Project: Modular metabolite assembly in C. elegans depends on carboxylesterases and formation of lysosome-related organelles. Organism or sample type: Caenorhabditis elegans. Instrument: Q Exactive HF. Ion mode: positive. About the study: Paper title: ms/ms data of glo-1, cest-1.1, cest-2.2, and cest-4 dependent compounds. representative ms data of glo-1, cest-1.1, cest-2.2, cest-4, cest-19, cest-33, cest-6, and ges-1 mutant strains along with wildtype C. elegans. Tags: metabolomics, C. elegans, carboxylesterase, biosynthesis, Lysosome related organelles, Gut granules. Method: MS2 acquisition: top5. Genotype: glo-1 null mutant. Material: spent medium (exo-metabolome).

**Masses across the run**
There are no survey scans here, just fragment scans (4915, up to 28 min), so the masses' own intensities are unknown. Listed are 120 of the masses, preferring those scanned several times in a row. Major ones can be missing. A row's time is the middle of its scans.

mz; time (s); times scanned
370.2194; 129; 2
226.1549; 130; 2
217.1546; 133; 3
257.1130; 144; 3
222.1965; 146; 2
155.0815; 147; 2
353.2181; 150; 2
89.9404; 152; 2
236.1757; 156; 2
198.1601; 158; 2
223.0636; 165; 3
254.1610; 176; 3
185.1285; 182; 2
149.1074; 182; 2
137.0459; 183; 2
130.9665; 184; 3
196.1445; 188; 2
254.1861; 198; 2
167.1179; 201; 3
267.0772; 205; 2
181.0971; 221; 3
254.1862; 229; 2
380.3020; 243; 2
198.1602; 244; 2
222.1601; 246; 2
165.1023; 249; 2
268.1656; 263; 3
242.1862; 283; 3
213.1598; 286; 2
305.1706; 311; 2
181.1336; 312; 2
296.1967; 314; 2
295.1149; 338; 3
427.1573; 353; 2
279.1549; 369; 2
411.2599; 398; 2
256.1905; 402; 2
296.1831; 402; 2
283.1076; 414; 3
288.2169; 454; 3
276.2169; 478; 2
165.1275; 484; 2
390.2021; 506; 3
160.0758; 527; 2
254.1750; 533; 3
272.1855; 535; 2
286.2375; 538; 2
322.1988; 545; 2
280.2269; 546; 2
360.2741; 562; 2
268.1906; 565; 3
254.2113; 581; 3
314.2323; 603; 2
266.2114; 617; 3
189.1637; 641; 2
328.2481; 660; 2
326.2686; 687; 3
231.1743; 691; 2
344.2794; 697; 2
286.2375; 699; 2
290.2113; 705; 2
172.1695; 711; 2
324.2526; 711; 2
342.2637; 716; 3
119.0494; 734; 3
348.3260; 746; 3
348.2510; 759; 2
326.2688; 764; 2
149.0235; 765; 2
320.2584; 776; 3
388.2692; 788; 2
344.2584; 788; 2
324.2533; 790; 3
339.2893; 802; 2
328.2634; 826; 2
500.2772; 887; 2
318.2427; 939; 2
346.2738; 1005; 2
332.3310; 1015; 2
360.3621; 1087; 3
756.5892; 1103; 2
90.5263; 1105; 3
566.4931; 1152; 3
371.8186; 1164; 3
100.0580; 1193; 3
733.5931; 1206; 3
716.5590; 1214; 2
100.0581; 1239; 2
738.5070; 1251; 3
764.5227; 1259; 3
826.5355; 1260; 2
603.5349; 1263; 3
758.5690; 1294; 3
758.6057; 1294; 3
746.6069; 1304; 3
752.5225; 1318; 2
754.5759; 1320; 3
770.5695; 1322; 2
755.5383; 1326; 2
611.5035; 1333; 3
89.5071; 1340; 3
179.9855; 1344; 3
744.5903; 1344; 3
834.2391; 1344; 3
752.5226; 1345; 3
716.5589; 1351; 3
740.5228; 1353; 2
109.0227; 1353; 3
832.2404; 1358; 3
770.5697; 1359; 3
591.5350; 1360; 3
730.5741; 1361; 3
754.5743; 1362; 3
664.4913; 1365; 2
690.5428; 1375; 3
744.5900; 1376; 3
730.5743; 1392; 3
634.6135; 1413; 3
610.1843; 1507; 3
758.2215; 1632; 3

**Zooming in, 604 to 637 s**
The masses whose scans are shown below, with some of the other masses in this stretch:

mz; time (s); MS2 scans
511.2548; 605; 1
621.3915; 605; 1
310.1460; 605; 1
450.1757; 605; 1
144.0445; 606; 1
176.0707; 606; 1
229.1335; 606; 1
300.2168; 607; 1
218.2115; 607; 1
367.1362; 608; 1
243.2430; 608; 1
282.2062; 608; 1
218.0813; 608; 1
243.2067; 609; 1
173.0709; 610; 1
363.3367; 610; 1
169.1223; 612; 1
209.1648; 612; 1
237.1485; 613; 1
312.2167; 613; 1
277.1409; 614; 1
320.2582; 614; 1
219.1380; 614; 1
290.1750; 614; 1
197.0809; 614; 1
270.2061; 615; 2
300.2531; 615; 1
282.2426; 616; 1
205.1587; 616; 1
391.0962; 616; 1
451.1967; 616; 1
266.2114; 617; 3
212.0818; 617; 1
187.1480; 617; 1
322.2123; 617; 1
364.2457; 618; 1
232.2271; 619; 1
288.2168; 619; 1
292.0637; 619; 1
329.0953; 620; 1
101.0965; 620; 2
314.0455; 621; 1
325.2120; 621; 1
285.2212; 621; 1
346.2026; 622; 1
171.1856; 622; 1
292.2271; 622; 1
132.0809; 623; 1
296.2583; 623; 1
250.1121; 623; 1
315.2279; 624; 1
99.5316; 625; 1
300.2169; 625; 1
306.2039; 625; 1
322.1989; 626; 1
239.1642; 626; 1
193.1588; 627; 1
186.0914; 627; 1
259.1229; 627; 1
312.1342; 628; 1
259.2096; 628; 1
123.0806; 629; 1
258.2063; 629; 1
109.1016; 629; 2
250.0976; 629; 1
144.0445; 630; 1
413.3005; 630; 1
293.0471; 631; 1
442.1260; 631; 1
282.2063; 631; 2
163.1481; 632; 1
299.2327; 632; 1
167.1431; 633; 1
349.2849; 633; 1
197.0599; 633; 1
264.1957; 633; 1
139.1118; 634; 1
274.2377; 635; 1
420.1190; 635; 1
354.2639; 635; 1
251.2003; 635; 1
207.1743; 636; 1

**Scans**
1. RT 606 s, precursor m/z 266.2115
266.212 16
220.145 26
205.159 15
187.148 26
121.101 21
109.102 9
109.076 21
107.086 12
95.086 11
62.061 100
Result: Fragments are those of a N-acylethanolamine. Mass fits NAE 14:3, C16H27NO2, as [M+H]+.
Peaks:
266.212 precursor
205.159 C14H21O+
187.148 C14H19+
121.101 C9H13+
109.102 C8H13+
107.086 C8H11+
95.086 C7H11+
62.061 C2H8NO+

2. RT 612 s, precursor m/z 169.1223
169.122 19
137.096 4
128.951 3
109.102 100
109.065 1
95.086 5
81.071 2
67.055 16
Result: The ion is C10H17O2+.
Peaks:
169.122 precursor
137.096 C9H13O+
109.102 C8H13+
95.086 C7H11+
67.055 C5H7+

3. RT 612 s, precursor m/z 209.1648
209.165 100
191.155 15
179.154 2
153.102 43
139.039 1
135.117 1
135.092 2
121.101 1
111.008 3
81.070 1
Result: Best ion formula, uncertain: C12H21N2O+.
Peaks:
209.165 precursor
191.155 C12H19N2+
153.102 C8H13N2O+
135.092 C8H11N2+

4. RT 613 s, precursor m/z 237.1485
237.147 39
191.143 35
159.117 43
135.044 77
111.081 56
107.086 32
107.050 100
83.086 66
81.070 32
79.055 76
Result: The ion is C14H21O3+.
Peaks:
237.147 precursor
191.143 C13H19O+
159.117 C12H15+
135.044 C8H7O2+
111.081 C7H11O+
107.086 C8H11+
107.050 C7H7O+
83.086 C6H11+
81.070 C6H9+
79.055 C6H7+

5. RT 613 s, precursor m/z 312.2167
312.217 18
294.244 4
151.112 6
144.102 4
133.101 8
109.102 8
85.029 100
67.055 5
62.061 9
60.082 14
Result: Level 3: CAR 10:2 | C17H29NO4 | [M+H]+.
Peaks:
312.217 precursor
151.112 C10H15O+
133.101 C10H13+
109.102 C8H13+
85.029 C4H5O2+
67.055 C5H7+
62.061 C2H8NO+
60.082 C3H10N+

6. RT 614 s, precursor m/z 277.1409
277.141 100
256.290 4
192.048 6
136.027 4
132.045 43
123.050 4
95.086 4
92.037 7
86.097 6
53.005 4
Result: Fragments with one fitting formula: 95.086 C7H11+, 86.097 C5H12N+.

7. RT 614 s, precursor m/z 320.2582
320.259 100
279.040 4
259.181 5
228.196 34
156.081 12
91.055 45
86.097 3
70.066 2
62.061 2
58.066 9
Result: Ion C20H34NO2+, likely [M]+ of C20H34NO2; structure open.
Structure candidates for C20H34NO2 [M]+, most likely first:
C[N+](C)(CCCCCCCCCCC(=O)O)Cc1ccccc1 (in silico) (17%)
other (83%)
Peaks:
320.259 precursor
228.196 C13H26NO2+
156.081 C11H10N+
91.055 C7H7+
86.097 C5H12N+
70.066 C4H8N+
62.061 C2H8NO+
58.066 C3H8N+

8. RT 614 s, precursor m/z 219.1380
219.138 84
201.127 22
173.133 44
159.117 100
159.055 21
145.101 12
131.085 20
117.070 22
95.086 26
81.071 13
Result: The ion is C14H19O2+.
Peaks:
219.138 precursor
173.133 C13H17+
159.117 C12H15+
145.101 C11H13+
131.085 C10H11+
117.070 C9H9+
95.086 C7H11+
81.071 C6H9+

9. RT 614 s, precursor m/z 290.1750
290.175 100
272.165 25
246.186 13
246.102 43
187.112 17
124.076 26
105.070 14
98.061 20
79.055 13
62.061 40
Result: The ion is C17H24NO3+.
Peaks:
290.175 precursor
246.186 C16H24NO+
124.076 C7H10NO+
105.070 C8H9+
98.061 C5H8NO+
79.055 C6H7+
62.061 C2H8NO+

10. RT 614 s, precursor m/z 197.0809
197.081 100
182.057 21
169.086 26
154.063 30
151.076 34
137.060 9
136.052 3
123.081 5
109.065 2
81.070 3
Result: Ion C10H13O4+, likely [M+H]+ of C10H12O4; structure open.
Structure candidates for C10H12O4 [M+H]+, most likely first:
2,6-dimethoxy-3,5-dimethylcyclohexa-2,5-diene-1,4-dione, COC1=C(C)C(=O)C(C)=C(OC)C1=O (7%)
Aurantiogliocladin, COC1=C(OC)C(=O)C(C)=C(C)C1=O (5%)
4,5-dimethoxy-3,6-dimethylcyclohexa-3,5-diene-1,2-dione, COC1=C(C)C(=O)C(=O)C(C)=C1OC (4%)
other (84%)
Peaks:
197.081 precursor
182.057 C9H10O4+•
169.086 C9H13O3+
154.063 C8H10O3+•
151.076 C9H11O2+
137.060 C8H9O2+
123.081 C8H11O+
109.065 C7H9O+
81.070 C6H9+

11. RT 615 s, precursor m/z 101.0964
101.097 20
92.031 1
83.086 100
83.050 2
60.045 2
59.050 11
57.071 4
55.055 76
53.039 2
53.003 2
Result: Ion C6H13O+, likely [M+H]+ of C6H12O; structure open.
Structure candidates for C6H12O [M+H]+, most likely first:
Ethyl isopropyl ketone, CCC(=O)C(C)C (12%)
Methyl isobutyl ketone, CC(=O)CC(C)C (3%)
other (85%)
Peaks:
101.097 precursor
83.086 C6H11+
59.050 C3H7O+
55.055 C4H7+

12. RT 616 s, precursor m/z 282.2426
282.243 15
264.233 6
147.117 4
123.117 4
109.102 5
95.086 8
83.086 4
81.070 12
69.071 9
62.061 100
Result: Lipid: NAE 15:2 (C17H31NO2, [M+H]+).
Peaks:
282.243 precursor
264.233 C17H30NO+
123.117 C9H15+
109.102 C8H13+
95.086 C7H11+
81.070 C6H9+
69.071 C5H9+
62.061 C2H8NO+

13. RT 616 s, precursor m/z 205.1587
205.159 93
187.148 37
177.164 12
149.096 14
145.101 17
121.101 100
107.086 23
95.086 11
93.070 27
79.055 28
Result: The ion is C14H21O+.
Peaks:
205.159 precursor
187.148 C14H19+
177.164 C13H21+
149.096 C10H13O+
145.101 C11H13+
121.101 C9H13+
107.086 C8H11+
95.086 C7H11+
93.070 C7H9+
79.055 C6H7+

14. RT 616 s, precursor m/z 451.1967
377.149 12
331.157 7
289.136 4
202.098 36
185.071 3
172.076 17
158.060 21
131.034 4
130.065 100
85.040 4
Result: Fragments with one fitting formula: 158.060 C10H8NO+, 130.065 C9H8N+. Possible markers: 130.065 (indole methylene).

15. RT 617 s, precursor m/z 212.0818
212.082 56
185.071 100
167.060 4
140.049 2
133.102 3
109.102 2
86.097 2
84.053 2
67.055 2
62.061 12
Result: Ion C12H10N3O+, likely [M+H]+ of C12H9N3O; structure open.
Structure candidates for C12H9N3O [M+H]+, most likely first:
9H-Pyrido[3,4-b]indole-1-carboxamide, NC(=O)c1nccc2c1[nH]c1ccccc12 (25%)
9H-pyrido[3,4-b]indole-3-carboxamide, NC(=O)c1cc2c(cn1)[nH]c1ccccc12 (12%)
other (63%)
Peaks:
212.082 precursor
185.071 C11H9N2O+
167.060 C11H7N2+

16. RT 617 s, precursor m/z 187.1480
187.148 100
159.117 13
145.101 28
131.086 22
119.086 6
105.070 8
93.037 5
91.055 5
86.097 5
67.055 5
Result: Losses from the precursor: C2H4 to 159.117, C3H6 to 145.101, C4H8 to 131.086, C5H8 to 119.086. Fragments with one fitting formula: 145.101 C11H13+, 131.086 C10H11+, 119.086 C9H11+, 105.070 C8H9+, 91.055 C7H7+. Possible markers: 91.055 (benzyl or tropylium).

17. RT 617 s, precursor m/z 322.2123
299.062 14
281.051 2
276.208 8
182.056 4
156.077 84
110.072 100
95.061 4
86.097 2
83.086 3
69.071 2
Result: Ion C17H28N3O3+, likely [M+H]+ of C17H27N3O3; structure open.
Peaks:
276.208 C16H26N3O+
182.056 C7H8N3O3+
156.077 C6H10N3O2+
110.072 C5H8N3+

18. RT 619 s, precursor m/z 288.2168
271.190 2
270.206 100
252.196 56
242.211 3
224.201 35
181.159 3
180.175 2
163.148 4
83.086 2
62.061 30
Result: The ion is C15H30NO4+.
Peaks:
252.196 C15H26NO2+
224.201 C14H26NO+
163.148 C12H19+
62.061 C2H8NO+

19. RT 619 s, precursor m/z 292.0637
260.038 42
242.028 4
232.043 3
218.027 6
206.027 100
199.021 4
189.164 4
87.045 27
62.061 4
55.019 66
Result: Ion C14H14NO4S+, likely [M+H]+ of C14H13NO4S; structure open.
Structure candidates for C14H13NO4S [M+H]+, most likely first:
COC(=O)CCSC1=C(N)C(=O)c2ccccc2C1=O (in silico) (18%)
other (82%)
Peaks:
218.027 C11H8NO2S+
206.027 C10H8NO2S+
87.045 C4H7O2+
62.061 C2H8NO+
55.019 C3H3O+

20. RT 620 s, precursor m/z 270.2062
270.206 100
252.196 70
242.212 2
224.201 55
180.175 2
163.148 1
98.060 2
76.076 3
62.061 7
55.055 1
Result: Ion C15H28NO3+, likely [M+H]+ of C15H27NO3; structure open.
Peaks:
270.206 precursor
252.196 C15H26NO2+
224.201 C14H26NO+
62.061 C2H8NO+

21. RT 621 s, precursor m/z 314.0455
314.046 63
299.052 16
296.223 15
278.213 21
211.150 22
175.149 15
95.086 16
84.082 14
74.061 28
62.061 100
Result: Elutes with scan 19, and together they fit one molecule, C14H13NO4S, as [M+H]+ there and [M+Na]+ here. The ion is then C14H13NNaO4S+.
Peaks:
314.046 precursor
74.061 C3H8NO+
62.061 C2H8NO+

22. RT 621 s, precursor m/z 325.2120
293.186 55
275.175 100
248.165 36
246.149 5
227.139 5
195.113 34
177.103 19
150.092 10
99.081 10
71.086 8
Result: Ion C17H29N2O4+, likely [M+H]+ of C17H28N2O4; structure open.
Peaks:
293.186 C16H25N2O3+
248.165 C15H22NO2+
195.113 C10H15N2O2+
177.103 C10H13N2O+
150.092 C9H12NO+
99.081 C6H11O+
71.086 C5H11+

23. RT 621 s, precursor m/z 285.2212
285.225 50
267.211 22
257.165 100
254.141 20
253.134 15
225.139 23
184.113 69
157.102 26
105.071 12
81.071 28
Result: The ion is C20H29O+.

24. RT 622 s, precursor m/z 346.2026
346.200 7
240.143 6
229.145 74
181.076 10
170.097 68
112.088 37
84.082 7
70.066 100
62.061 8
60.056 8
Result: Tentative formulas, best first: C21H24N5+, score 0.72. Under C21H24N5+: fragment formulas: 229.145 C13H17N4+, 181.076 C12H9N2+, 170.097 C12H12N+, 112.088 C5H10N3+, 84.082 C5H10N+, 70.066 C4H8N+.

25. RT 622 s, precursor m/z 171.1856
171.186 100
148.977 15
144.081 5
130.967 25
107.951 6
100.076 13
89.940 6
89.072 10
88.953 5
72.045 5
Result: No annotation.

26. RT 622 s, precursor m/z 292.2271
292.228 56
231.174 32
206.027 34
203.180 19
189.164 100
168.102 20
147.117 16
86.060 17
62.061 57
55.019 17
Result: NAE 16:4, C18H29NO2, [M+H]+; N-acylethanolamine by its class-specific fragments.
Peaks:
292.228 precursor
231.174 C16H23O+
203.180 C15H23+
189.164 C14H21+
168.102 C9H14NO2+
147.117 C11H15+
86.060 C4H8NO+
62.061 C2H8NO+
55.019 C3H3O+

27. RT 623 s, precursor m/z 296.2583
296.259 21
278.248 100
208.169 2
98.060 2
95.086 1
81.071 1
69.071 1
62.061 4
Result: The ion is C18H34NO2+.

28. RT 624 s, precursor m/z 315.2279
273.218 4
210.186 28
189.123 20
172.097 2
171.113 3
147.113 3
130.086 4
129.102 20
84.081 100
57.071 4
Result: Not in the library, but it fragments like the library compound (CC(=O)NC(CCCCNC1CCCC1)C(=O)O) offset by +58.0419 = +C3H6O. That gives C16H30N2O4 ([M+H]+). The link is tentative.
Peaks:
273.218 C14H29N2O3+
210.186 C13H24NO+
189.123 C8H17N2O3+
172.097 C8H14NO3+
171.113 C8H15N2O2+
147.113 C6H15N2O2+
130.086 C6H12NO2+
129.102 C6H13N2O+
84.081 C5H10N+

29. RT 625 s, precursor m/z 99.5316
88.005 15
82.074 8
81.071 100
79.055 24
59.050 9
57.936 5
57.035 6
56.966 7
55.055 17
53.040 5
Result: No annotation.

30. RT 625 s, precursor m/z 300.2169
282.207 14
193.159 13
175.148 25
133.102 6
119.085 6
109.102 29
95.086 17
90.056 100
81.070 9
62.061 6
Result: Tentatively the lipid FA 13:1;O amide of alanine (C16H29NO4, [M+H]+).
Peaks:
282.207 C16H28NO3+
193.159 C13H21O+
175.148 C13H19+
133.102 C10H13+
119.085 C9H11+
109.102 C8H13+
95.086 C7H11+
90.056 C3H8NO2+
81.070 C6H9+
62.061 C2H8NO+

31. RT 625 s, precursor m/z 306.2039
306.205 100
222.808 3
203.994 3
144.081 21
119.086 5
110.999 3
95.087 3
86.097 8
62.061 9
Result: Tentatively the lipid NAE 14:2;O (C16H29NO3, [M+Na]+). Another ion of the same compound would help confirm this.
Peaks:
306.205 precursor
144.081 C10H10N+
119.086 C9H11+
95.087 C7H11+
86.097 C5H12N+
62.061 C2H8NO+

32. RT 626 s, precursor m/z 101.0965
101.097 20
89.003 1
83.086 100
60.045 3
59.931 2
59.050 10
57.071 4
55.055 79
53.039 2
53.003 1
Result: Ion C6H13O+, likely [M+H]+ of C6H12O; structure open.
Peaks:
101.097 precursor
83.086 C6H11+
59.050 C3H7O+
55.055 C4H7+

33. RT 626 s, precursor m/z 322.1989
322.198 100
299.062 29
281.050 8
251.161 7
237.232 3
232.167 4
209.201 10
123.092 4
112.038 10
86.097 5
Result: Elutes with scan 30, and together they fit one molecule, C16H29NO4, as [M+H]+ there and [M+Na]+ here. Going by this scan only: Fragments with one fitting formula: 123.092 C7H11N2+, 86.097 C5H12N+. Possible markers: 86.097 (leucine or isoleucine immonium).

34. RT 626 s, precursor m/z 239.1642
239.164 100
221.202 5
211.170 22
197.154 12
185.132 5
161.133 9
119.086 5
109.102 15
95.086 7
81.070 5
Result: Losses from the precursor: CO to 211.170, C2H2O to 197.154, 3 H2O to 185.132. Fragments with one fitting formula: 161.133 C12H17+, 119.086 C9H11+, 109.102 C8H13+, 95.086 C7H11+, 81.070 C6H9+.

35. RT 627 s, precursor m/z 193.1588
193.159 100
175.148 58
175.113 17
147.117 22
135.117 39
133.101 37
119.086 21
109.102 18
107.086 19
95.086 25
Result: The ion is C13H21O+.
Structure candidates, most likely first:
Ionone, CC(=O)C=CC1C(C)=CCCC1(C)C as [M+H]+ (7%)
4-(6,6-dimethyl-2-bicyclo[3.1.1]hept-2-enyl)butan-2-one, CC(=O)CCC1=CCC2CC1C2(C)C as [M+H]+ (3%)
C=C1CCC(O)C(C)(C)C1CCC(C)=O as [M+H-H2O]+ (3%)
other (87%)
Peaks:
193.159 precursor
175.148 C13H19+
147.117 C11H15+
135.117 C10H15+
133.101 C10H13+
119.086 C9H11+
109.102 C8H13+
107.086 C8H11+
95.086 C7H11+

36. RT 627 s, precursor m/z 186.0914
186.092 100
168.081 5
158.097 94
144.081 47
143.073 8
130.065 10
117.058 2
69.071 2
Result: The ion is C12H12NO+.
Peaks:
186.092 precursor
168.081 C12H10N+
158.097 C11H12N+
144.081 C10H10N+
130.065 C9H8N+

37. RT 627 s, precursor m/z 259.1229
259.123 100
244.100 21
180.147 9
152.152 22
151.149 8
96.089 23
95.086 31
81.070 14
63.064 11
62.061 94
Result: Best ion formula, uncertain: C18H15N2+. This spectrum alone may not be enough to confirm it.

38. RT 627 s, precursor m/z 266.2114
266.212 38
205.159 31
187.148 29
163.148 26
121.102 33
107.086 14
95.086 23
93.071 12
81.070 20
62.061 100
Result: Level 3: NAE 14:3 | C16H27NO2 | [M+H]+. The chain is known only by its carbons and double bonds.
Peaks:
266.212 precursor
205.159 C14H21O+
187.148 C14H19+
163.148 C12H19+
121.102 C9H13+
107.086 C8H11+
95.086 C7H11+
93.071 C7H9+
81.070 C6H9+
62.061 C2H8NO+

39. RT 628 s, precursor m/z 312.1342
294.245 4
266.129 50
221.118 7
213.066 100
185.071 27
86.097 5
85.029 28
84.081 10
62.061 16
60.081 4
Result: Likely CC(C)C(NC(=O)c1cc2c(cn1)[nH]c1ccccc12)C(=O)O (C17H17N3O3, [M+H]+).
Structure candidates for C17H17N3O3 [M+H]+, most likely first:
CC(C)C(NC(=O)c1cc2c(cn1)[nH]c1ccccc12)C(=O)O (73%)
other (27%)
Peaks:
213.066 C12H9N2O2+
185.071 C11H9N2O+
86.097 C5H12N+
85.029 C4H5O2+
84.081 C5H10N+
62.061 C2H8NO+

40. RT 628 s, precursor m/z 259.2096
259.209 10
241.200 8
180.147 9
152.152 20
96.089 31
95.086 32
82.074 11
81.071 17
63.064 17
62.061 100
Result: Ion C14H28NO3+, likely [M+H]+ of C14H27NO3; structure open. What was isolated is the M+1 isotope of that ion.

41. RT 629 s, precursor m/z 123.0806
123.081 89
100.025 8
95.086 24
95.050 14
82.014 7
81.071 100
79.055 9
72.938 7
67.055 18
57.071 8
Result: Ion C8H11O+, likely [M+H]+ of C8H10O; structure open.
Structure candidates for C8H10O [M+H]+, most likely first:
4-Ethylphenol, CCc1ccc(O)cc1 (3%)
1-Phenylethanol, CC(O)c1ccccc1 (3%)
2-Ethylphenol, CCc1ccccc1O (3%)
2-Methylbenzyl alcohol, Cc1ccccc1CO (3%)
other (88%)
Peaks:
123.081 precursor
95.086 C7H11+
95.050 C6H7O+
81.071 C6H9+
79.055 C6H7+
67.055 C5H7+
57.071 C4H9+

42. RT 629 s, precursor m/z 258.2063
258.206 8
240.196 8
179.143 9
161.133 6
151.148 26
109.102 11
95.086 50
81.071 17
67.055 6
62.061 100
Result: Ion C14H28NO3+, likely [M+H]+ of C14H27NO3; structure open.
Peaks:
258.206 precursor
240.196 C14H26NO2+
179.143 C12H19O+
161.133 C12H17+
151.148 C11H19+
109.102 C8H13+
95.086 C7H11+
81.071 C6H9+
67.055 C5H7+
62.061 C2H8NO+

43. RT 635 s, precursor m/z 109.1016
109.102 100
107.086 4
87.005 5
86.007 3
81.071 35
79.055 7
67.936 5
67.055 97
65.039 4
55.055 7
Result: The ion is C8H13+.
Peaks:
109.102 precursor
81.071 C6H9+
79.055 C6H7+
67.055 C5H7+
55.055 C4H7+

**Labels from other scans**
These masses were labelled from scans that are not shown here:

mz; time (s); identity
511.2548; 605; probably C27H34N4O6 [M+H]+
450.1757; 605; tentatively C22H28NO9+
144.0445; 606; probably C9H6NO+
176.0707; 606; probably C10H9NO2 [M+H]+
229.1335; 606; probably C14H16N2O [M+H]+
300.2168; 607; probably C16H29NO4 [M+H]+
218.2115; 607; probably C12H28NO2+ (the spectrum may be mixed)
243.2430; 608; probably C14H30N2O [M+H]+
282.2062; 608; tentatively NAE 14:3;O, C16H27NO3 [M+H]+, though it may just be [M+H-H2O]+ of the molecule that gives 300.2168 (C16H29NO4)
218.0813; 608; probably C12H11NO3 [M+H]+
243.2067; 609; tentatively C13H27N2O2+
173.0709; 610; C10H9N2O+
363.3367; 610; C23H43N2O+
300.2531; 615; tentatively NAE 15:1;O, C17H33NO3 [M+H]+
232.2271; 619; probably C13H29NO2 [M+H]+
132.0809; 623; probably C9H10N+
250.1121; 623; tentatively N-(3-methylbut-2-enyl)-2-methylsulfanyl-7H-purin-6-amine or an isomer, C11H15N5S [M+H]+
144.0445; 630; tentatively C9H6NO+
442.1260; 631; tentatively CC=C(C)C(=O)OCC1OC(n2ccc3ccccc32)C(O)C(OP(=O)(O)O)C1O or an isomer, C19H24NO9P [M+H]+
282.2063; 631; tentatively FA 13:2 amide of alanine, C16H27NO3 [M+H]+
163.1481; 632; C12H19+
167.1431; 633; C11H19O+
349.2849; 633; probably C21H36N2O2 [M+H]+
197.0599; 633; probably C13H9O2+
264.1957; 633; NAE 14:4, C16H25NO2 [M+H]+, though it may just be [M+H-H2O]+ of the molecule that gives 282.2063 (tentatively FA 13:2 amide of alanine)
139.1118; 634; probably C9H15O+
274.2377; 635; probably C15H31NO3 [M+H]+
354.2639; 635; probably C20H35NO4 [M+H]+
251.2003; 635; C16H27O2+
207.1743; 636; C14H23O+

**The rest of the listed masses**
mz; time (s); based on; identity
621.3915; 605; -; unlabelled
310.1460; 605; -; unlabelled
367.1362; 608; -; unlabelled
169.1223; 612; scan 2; C10H17O2+
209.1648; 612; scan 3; tentatively C12H21N2O+
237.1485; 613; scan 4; C14H21O3+
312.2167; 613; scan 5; CAR 10:2, C17H29NO4 [M+H]+
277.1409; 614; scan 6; unlabelled
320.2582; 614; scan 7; probably C20H34NO2 [M]+
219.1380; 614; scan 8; C14H19O2+
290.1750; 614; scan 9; C17H24NO3+
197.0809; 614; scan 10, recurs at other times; probably C10H12O4 [M+H]+ (perhaps background, or a peak's tail)
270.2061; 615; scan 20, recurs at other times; probably C15H27NO3 [M+H]+ (perhaps background, or a peak's tail)
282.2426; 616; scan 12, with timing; NAE 15:2, C17H31NO2 [M+H]+, though it may just be [M+H-H2O]+ of the molecule that gives 300.2531 (tentatively NAE 15:1;O)
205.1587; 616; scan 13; C14H21O+
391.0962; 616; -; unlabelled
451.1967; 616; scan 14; unlabelled
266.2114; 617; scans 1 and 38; NAE 14:3, C16H27NO2 [M+H]+
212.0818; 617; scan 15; probably C12H9N3O [M+H]+
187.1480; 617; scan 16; unlabelled
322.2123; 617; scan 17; probably C17H27N3O3 [M+H]+
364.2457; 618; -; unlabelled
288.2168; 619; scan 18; C15H30NO4+
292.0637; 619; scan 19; probably C14H13NO4S [M+H]+
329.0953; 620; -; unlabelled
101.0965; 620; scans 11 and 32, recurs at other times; probably C6H12O [M+H]+ (perhaps background, or a peak's tail)
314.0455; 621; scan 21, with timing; probably [M+Na]+ of the molecule that gives 292.0637 (C14H13NO4S)
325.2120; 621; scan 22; probably C17H28N2O4 [M+H]+
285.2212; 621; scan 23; probably C20H29O+
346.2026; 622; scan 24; unlabelled
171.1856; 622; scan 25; unlabelled
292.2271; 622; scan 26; NAE 16:4, C18H29NO2 [M+H]+
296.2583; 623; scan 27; probably C18H34NO2+
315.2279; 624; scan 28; probably C16H30N2O4 [M+H]+
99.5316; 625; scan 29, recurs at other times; unlabelled (perhaps background, or a peak's tail)
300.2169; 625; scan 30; tentatively FA 13:1;O amide of alanine, C16H29NO4 [M+H]+
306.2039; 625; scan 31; tentatively NAE 14:2;O, C16H29NO3 [M+Na]+
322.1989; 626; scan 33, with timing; probably [M+Na]+ of the molecule that gives 300.2169 (tentatively FA 13:1;O amide of alanine)
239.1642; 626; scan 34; unlabelled
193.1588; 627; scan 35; C13H21O+
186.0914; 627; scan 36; C12H12NO+
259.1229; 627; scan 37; tentatively C18H15N2+
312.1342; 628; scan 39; likely CC(C)C(NC(=O)c1cc2c(cn1)[nH]c1ccccc12)C(=O)O, C17H17N3O3 [M+H]+
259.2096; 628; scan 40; perhaps an isotope peak of C14H28NO3+
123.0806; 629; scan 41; probably C8H10O [M+H]+
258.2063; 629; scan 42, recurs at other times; probably C14H27NO3 [M+H]+ (perhaps background, or a peak's tail)
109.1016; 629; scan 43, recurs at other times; C8H13+ (perhaps background, or a peak's tail)
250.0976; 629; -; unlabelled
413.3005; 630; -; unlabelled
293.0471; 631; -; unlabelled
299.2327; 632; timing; probably [M+NH4]+ of the molecule that gives 282.2063 (tentatively FA 13:2 amide of alanine)
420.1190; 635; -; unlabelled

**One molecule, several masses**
- At 619 s, 2 masses probably come from one molecule, C14H13NO4S: 292.0637 [M+H]+ and 314.0455 [M+Na]+.
- At 625 s, 2 masses probably come from one molecule, tentatively FA 13:1;O amide of alanine (C16H29NO4): 300.2169 [M+H]+ and 322.1989 [M+Na]+.
- At 631 s, 2 masses probably come from one molecule, tentatively FA 13:2 amide of alanine (C16H27NO3): 282.2063 [M+H]+ and 299.2327 [M+NH4]+.